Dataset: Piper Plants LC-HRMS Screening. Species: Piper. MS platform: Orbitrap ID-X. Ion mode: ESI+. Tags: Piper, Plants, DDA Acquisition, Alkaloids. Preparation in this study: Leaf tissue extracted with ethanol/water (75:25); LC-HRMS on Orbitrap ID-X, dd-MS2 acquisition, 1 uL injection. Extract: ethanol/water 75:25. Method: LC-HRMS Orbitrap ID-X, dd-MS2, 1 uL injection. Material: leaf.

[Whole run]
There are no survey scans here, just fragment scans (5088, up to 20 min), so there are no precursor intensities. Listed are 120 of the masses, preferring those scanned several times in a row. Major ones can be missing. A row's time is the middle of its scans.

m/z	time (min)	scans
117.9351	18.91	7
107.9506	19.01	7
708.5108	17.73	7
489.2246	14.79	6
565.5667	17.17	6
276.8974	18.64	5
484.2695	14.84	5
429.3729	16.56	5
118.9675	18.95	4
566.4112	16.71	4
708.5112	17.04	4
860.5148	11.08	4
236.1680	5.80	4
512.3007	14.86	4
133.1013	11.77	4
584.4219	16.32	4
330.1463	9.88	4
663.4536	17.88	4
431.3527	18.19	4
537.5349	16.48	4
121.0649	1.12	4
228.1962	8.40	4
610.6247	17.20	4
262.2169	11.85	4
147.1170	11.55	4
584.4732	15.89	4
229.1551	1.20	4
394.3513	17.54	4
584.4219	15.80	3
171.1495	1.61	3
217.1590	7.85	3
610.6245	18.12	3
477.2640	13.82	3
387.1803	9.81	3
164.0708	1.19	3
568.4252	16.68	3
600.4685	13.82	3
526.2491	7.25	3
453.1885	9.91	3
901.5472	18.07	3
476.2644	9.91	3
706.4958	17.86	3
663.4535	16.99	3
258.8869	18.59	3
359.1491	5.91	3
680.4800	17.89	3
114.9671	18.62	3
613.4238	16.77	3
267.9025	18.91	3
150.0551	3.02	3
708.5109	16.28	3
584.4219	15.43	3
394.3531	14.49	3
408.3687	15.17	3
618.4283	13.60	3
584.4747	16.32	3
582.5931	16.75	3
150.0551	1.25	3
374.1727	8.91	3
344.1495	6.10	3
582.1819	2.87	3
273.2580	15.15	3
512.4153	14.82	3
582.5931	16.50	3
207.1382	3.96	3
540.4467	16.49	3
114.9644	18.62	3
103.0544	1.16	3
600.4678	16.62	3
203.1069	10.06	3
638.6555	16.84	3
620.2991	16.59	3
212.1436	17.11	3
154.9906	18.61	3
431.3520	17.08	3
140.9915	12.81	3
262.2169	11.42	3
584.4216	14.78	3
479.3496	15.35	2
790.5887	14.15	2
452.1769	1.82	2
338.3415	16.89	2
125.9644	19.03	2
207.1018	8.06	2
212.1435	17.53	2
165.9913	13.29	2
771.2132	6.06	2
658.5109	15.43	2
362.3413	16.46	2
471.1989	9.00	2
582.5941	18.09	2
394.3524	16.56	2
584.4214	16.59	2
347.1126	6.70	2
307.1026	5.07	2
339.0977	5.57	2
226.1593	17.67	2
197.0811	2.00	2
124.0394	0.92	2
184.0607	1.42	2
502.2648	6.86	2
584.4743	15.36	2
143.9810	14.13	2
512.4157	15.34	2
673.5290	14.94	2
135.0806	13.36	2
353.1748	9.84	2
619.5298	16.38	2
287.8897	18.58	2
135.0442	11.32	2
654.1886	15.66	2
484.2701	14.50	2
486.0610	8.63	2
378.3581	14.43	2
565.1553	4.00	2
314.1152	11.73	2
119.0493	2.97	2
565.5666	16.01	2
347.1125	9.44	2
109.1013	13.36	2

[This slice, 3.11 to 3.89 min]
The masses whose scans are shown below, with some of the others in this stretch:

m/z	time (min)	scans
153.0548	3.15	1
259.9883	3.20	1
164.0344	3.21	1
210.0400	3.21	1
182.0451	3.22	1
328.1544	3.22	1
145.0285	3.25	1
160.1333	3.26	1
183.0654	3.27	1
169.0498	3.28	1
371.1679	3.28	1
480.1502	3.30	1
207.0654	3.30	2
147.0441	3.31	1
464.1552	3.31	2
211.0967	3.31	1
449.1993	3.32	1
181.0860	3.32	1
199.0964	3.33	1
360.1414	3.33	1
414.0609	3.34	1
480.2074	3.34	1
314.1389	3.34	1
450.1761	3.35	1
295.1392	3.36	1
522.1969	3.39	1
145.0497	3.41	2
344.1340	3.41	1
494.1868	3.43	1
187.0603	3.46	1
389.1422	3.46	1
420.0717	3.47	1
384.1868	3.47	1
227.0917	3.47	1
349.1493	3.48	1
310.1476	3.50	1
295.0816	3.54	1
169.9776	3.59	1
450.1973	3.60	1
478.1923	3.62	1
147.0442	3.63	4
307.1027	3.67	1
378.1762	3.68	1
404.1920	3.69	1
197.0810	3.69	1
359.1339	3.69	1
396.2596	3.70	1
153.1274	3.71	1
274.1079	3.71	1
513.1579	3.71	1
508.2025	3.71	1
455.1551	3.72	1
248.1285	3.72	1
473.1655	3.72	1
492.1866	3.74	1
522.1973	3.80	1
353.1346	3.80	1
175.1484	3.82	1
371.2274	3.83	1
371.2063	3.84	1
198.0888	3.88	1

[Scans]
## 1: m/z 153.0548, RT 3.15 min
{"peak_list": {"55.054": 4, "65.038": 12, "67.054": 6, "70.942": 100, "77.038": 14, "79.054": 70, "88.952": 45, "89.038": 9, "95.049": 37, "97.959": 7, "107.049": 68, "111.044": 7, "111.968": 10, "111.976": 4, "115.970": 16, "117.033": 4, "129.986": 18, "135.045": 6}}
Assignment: Precursor loses CH2O2 to 107.049, C2H2O3 to 79.054. Ion C8H9O3+, likely [M+H]+ of C8H8O3; structure open.
Candidates for C8H8O3 [M+H]+, with the chance of each: 2',3'-Dihydroxyacetophenone, CC(=O)c1cccc(O)c1O, p=0.29 | 2',4'-dihydroxyacetophenone, CC(=O)c1ccc(O)cc1O, p=0.16 | 2,6-dihydroxyacetophenone, CC(=O)c1c(O)cccc1O, p=0.05 | 3',4'-Dihydroxyacetophenone, CC(=O)c1ccc(O)c(O)c1, p=0.04 | 5-acetyl-6-methylpyran-2-one, CC(=O)c1ccc(=O)oc1C, p=0.04 | other, p=0.42

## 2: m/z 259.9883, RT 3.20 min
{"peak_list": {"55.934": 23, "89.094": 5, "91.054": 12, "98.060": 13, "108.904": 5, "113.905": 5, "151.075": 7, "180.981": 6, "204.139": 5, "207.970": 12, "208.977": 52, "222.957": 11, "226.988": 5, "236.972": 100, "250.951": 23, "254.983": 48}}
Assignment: Likely inorganic or metal-containing ion.

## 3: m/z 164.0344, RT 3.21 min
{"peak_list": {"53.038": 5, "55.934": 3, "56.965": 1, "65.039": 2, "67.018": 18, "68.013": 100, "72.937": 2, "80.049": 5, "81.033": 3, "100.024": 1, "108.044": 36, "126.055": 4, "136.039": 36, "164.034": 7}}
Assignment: Ion formula C8H6NO3+; adduct and structure open.

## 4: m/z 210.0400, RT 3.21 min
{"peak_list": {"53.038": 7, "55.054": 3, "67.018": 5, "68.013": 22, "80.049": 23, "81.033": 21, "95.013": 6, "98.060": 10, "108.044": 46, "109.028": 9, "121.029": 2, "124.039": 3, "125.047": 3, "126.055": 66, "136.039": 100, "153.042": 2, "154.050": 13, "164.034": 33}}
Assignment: Ion C9H8NO5+, likely [M+H]+ of C9H7NO5; structure open.

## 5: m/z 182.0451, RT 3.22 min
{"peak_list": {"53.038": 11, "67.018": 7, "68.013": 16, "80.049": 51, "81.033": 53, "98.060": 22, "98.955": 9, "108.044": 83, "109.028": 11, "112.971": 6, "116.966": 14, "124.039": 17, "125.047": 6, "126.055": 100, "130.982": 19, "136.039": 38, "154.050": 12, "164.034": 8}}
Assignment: Ion C8H8NO4+, likely [M+H]+ of C8H7NO4; structure open.
Candidates for C8H7NO4 [M+H]+, with the chance of each: O=C1Nc2ccc(O)cc2OC1O, p=0.23 | other, p=0.77

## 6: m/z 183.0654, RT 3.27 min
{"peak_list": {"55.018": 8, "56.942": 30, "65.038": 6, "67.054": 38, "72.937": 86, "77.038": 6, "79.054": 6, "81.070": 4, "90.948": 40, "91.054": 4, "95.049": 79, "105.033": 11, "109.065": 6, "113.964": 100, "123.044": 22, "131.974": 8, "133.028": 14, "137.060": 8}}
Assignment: Precursor loses C2H4O2 to 123.044. Ion formula C9H11O4+; adduct and structure open. Some main peaks are unassigned, so the spectrum may be mixed.

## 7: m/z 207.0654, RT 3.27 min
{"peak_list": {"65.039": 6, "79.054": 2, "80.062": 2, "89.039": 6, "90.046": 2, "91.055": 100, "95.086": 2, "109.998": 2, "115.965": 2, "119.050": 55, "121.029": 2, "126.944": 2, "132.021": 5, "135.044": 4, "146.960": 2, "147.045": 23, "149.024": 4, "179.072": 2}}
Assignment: Best structure, with high confidence: Sinapic acid, COc1cc(C=CC(=O)O)cc(OC)c1O (C11H12O5, [M+H-H2O]+). Likely class: Cinnamic acids and derivatives.
Candidates for C11H12O5 [M+H-H2O]+, with the chance of each: Sinapic acid, COc1cc(C=CC(=O)O)cc(OC)c1O, p=0.92 | other, p=0.08

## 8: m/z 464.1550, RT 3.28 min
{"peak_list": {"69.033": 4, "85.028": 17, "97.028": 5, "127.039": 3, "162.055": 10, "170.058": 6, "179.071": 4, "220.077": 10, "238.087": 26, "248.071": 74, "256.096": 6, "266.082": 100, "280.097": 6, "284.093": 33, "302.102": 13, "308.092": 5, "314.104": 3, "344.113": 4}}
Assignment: Ion C22H26NO10+, likely [M+H]+ of C22H25NO10; structure open.

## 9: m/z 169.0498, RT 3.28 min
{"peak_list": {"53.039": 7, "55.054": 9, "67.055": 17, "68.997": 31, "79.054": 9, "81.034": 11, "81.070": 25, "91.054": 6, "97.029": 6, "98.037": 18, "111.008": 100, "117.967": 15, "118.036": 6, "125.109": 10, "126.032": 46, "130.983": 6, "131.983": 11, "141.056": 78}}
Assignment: Precursor loses CO to 141.056. Ion C8H9O4+, likely [M+H]+ of C8H8O4; structure open.
Candidates for C8H8O4 [M+H]+, with the chance of each: 2,5-Dimethoxy-1,4-benzoquinone, COC1=CC(=O)C(OC)=CC1=O, p=0.10 | 2,6-Dimethoxyquinone, COC1=CC(=O)C=C(OC)C1=O, p=0.09 | 4,5-dimethoxycyclohexa-3,5-diene-1,2-dione, COC1=CC(=O)C(=O)C=C1OC, p=0.06 | 3,5-dimethoxycyclohexa-3,5-diene-1,2-dione, COC1=CC(=O)C(=O)C(OC)=C1, p=0.04 | other, p=0.71

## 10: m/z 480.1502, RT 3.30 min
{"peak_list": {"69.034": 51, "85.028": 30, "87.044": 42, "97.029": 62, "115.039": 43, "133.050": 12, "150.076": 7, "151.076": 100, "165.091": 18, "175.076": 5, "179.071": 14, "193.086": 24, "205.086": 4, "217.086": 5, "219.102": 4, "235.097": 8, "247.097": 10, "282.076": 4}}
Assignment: Best ion formula, uncertain: C22H26NO11+.

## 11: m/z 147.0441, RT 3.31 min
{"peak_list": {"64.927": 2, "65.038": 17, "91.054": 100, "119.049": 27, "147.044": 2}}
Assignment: Ion formula C9H7O2+; adduct and structure open. Possibly formed in the source.

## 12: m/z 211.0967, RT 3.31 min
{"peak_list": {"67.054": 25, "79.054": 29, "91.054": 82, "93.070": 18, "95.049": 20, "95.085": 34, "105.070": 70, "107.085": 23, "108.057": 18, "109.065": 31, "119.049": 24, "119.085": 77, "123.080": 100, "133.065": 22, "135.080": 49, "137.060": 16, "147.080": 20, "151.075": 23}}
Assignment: Ion formula C11H15O4+; adduct and structure open.

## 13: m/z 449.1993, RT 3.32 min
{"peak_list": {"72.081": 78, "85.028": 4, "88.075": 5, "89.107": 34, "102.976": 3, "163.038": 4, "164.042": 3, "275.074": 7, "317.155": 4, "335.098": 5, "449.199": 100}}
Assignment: Small ions: 89.107 C4H13N2+, 88.075 C4H10NO+, 72.081 C4H10N+. Tentative formulas, best first: C16H29N6O9+, score 0.14. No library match.

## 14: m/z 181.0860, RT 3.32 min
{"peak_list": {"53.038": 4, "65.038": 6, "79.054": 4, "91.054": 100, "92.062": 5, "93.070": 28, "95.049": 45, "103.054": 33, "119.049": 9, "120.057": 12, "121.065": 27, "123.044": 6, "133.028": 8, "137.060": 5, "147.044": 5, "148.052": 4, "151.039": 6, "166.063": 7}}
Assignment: Level 3: related to the [M+H-H2O]+ ion of (3,5-dimethoxyphenyl)methan-1-ol, COc1cc(CO)cc(OC)c1, with +CH2O (+30.0106 Da). 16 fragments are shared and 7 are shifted. Ion formula C10H13O3+. The scaffold is a hypothesis.

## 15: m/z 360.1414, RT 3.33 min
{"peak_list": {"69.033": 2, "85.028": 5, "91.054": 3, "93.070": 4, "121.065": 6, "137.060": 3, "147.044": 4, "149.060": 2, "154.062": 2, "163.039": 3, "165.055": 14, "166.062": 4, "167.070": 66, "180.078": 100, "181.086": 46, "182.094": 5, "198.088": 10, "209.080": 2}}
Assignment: Precursor loses C6H10O5 to 198.088, C6H12O6 to 180.078. Small ions: 167.070 C9H11O3+, 121.065 C8H9O+. Formula: undetermined. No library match.

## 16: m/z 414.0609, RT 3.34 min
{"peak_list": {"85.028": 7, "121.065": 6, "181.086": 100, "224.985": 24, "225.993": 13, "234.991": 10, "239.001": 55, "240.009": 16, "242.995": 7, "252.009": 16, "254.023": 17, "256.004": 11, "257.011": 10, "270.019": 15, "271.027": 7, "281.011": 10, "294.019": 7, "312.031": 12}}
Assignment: Precursor loses C6H10O5 to 252.009. Small ions: 121.065 C8H9O+, 85.028 C4H5O2+. Tentative formulas, best first: C15H16N3O9S+, score 0.46; C18H15F3NO5S+, score 0.13. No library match.

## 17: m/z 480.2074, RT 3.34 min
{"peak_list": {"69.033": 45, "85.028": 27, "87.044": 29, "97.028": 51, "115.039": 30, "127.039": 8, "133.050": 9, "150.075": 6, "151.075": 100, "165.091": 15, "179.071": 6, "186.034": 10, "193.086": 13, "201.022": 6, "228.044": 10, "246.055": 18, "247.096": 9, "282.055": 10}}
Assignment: Tentatively COc1cc(CCOC2OC(COC3OCC(O)(CO)C3O)C(O)C(O)C2O)ccc1O or a related isomer (C20H30O12, [M+NH4]+).
Candidates for C20H30O12 [M+NH4]+, with the chance of each: COc1cc(CCOC2OC(COC3OCC(O)(CO)C3O)C(O)C(O)C2O)ccc1O, p=0.07 | COc1cc(CCO)ccc1OC1OC(COC2OCC(O)(CO)C2O)C(O)C(O)C1O, p=0.05 | other, p=0.88

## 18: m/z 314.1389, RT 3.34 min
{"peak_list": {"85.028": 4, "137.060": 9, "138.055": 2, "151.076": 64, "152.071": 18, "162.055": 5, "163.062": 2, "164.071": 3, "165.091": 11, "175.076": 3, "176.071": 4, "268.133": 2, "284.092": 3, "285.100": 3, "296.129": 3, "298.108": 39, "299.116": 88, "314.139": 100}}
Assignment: Ion C18H20NO4+, likely [M+H]+ of C18H19NO4; structure open.

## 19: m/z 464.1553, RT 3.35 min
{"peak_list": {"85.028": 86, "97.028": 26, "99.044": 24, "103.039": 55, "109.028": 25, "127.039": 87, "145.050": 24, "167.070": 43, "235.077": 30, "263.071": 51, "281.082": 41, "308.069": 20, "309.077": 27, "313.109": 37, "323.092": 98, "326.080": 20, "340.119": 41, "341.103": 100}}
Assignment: Best ion formula, uncertain: C22H26NO10+.

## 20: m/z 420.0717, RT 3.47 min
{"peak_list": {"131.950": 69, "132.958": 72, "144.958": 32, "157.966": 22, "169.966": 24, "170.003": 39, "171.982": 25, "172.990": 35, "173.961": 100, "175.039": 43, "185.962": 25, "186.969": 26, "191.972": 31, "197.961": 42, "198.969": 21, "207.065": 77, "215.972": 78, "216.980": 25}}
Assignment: Likely inorganic or metal-containing ion.

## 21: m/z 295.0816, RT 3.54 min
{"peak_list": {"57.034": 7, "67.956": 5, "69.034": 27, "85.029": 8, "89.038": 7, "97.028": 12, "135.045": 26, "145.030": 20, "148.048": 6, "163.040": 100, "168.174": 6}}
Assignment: Precursor loses C5H8O4 to 163.040. Small ions: 97.028 C5H5O2+, 89.038 C7H5+, 85.029 C4H5O2+, 69.034 C4H5O+, 57.034 C3H5O+. Formula: undetermined. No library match.

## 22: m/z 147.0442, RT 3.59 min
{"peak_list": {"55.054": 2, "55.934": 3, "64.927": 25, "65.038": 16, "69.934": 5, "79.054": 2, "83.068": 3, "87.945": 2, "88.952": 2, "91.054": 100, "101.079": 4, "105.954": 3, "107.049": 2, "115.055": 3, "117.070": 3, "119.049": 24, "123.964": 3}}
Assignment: Ion formula C9H7O2+; adduct and structure open. Possibly formed in the source.

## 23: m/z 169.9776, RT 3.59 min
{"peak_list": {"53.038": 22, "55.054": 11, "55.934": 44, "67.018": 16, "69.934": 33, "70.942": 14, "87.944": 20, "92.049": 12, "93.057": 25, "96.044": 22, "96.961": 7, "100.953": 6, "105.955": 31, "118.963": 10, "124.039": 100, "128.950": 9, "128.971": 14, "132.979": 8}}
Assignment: Formula: undetermined. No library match.

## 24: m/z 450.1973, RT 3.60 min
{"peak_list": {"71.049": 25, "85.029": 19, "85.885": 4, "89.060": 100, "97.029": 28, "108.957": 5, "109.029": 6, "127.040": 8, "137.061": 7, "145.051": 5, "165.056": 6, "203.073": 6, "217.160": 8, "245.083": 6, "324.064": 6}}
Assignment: Ion C19H32NO11+, likely [M+NH4]+ of C19H28O11; structure open.

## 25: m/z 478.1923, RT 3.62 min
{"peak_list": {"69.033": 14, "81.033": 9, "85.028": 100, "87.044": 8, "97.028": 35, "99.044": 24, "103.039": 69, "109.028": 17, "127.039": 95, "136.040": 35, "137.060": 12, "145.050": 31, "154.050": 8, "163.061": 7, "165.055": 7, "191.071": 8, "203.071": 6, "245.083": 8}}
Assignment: Ion formula C20H32NO12+; adduct and structure open.

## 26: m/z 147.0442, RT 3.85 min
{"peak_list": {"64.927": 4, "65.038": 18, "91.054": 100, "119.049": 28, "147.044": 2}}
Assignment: Ion formula C9H7O2+; adduct and structure open. Possibly formed in the source.

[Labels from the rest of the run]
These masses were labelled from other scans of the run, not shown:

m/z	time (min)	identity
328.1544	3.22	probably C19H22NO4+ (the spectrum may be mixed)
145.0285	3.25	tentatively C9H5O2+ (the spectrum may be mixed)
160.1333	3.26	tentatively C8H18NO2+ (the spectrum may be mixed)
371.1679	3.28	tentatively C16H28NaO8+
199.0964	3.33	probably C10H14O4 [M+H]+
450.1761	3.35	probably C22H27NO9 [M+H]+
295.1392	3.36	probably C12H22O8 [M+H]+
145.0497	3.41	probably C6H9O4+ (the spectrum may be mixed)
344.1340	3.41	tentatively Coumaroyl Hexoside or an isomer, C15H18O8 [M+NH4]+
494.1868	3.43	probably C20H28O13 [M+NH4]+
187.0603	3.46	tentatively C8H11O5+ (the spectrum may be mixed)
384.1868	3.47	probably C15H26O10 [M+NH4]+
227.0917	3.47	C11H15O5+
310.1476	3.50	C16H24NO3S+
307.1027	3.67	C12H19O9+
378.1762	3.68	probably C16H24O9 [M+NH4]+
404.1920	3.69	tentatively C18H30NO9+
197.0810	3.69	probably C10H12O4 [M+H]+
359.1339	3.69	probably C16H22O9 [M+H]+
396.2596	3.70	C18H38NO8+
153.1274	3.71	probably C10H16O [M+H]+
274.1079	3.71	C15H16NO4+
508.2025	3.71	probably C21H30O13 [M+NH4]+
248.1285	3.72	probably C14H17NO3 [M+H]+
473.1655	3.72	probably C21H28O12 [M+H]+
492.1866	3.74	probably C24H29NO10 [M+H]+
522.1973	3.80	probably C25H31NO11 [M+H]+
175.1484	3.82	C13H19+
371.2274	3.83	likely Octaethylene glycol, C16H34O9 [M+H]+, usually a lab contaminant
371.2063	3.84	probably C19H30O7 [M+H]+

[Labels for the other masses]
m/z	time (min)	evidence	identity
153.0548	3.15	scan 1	probably C8H8O3 [M+H]+
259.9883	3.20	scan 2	probably an inorganic or metal-containing ion
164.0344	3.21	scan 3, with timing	probably [M+H-H2O]+ of the molecule that gives 182.0451 (C8H7NO4)
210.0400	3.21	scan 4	probably C9H7NO5 [M+H]+
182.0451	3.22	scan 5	probably C8H7NO4 [M+H]+
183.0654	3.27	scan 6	probably C9H11O4+ (the spectrum may be mixed)
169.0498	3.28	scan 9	probably C8H8O4 [M+H]+
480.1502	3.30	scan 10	tentatively C22H26NO11+
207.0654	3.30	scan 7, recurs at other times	Sinapic acid, C11H12O5 [M+H-H2O]+ (perhaps background, or a peak's tail)
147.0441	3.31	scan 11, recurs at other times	C9H7O2+ (perhaps background, or a peak's tail)
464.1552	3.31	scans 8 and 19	probably C22H25NO10 [M+H]+
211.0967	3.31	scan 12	C11H15O4+
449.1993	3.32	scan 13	no label
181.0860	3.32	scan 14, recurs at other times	C10H13O3+ (perhaps background, or a peak's tail)
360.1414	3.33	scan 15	no label
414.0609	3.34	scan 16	no label
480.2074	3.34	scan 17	tentatively COc1cc(CCOC2OC(COC3OCC(O)(CO)C3O)C(O)C(O)C2O)ccc1O or an isomer, C20H30O12 [M+NH4]+
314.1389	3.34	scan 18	probably C18H19NO4 [M+H]+
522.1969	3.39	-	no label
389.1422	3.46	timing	probably [M+Na]+ of the molecule that gives 384.1868 (C15H26O10)
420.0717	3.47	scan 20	probably an inorganic or metal-containing ion
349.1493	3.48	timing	probably [M+H-H2O]+ of the molecule that gives 384.1868 (C15H26O10)
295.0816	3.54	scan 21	no label
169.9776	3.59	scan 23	no label
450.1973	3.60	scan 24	probably C19H28O11 [M+NH4]+
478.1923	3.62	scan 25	C20H32NO12+
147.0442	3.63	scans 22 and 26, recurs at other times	C9H7O2+ (perhaps background, or a peak's tail)
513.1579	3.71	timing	probably [M+Na]+ of the molecule that gives 508.2025 (C21H30O13)
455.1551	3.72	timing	probably [M+H-H2O]+ of the molecule that gives 473.1655 (C21H28O12)
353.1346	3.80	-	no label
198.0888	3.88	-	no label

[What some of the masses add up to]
- At 3.22 min, 2 masses probably come from one molecule, C8H7NO4: 182.0451 [M+H]+ and 164.0344 [M+H-H2O]+.
- At 3.47 min, 3 masses probably come from one molecule, C15H26O10: 384.1868 [M+NH4]+, 389.1422 [M+Na]+ and 349.1493 [M+H-H2O]+.
- At 3.71 min, 2 masses probably come from one molecule, C21H30O13: 508.2025 [M+NH4]+ and 513.1579 [M+Na]+.
- At 3.72 min, 2 masses probably come from one molecule, C21H28O12: 473.1655 [M+H]+ and 455.1551 [M+H-H2O]+.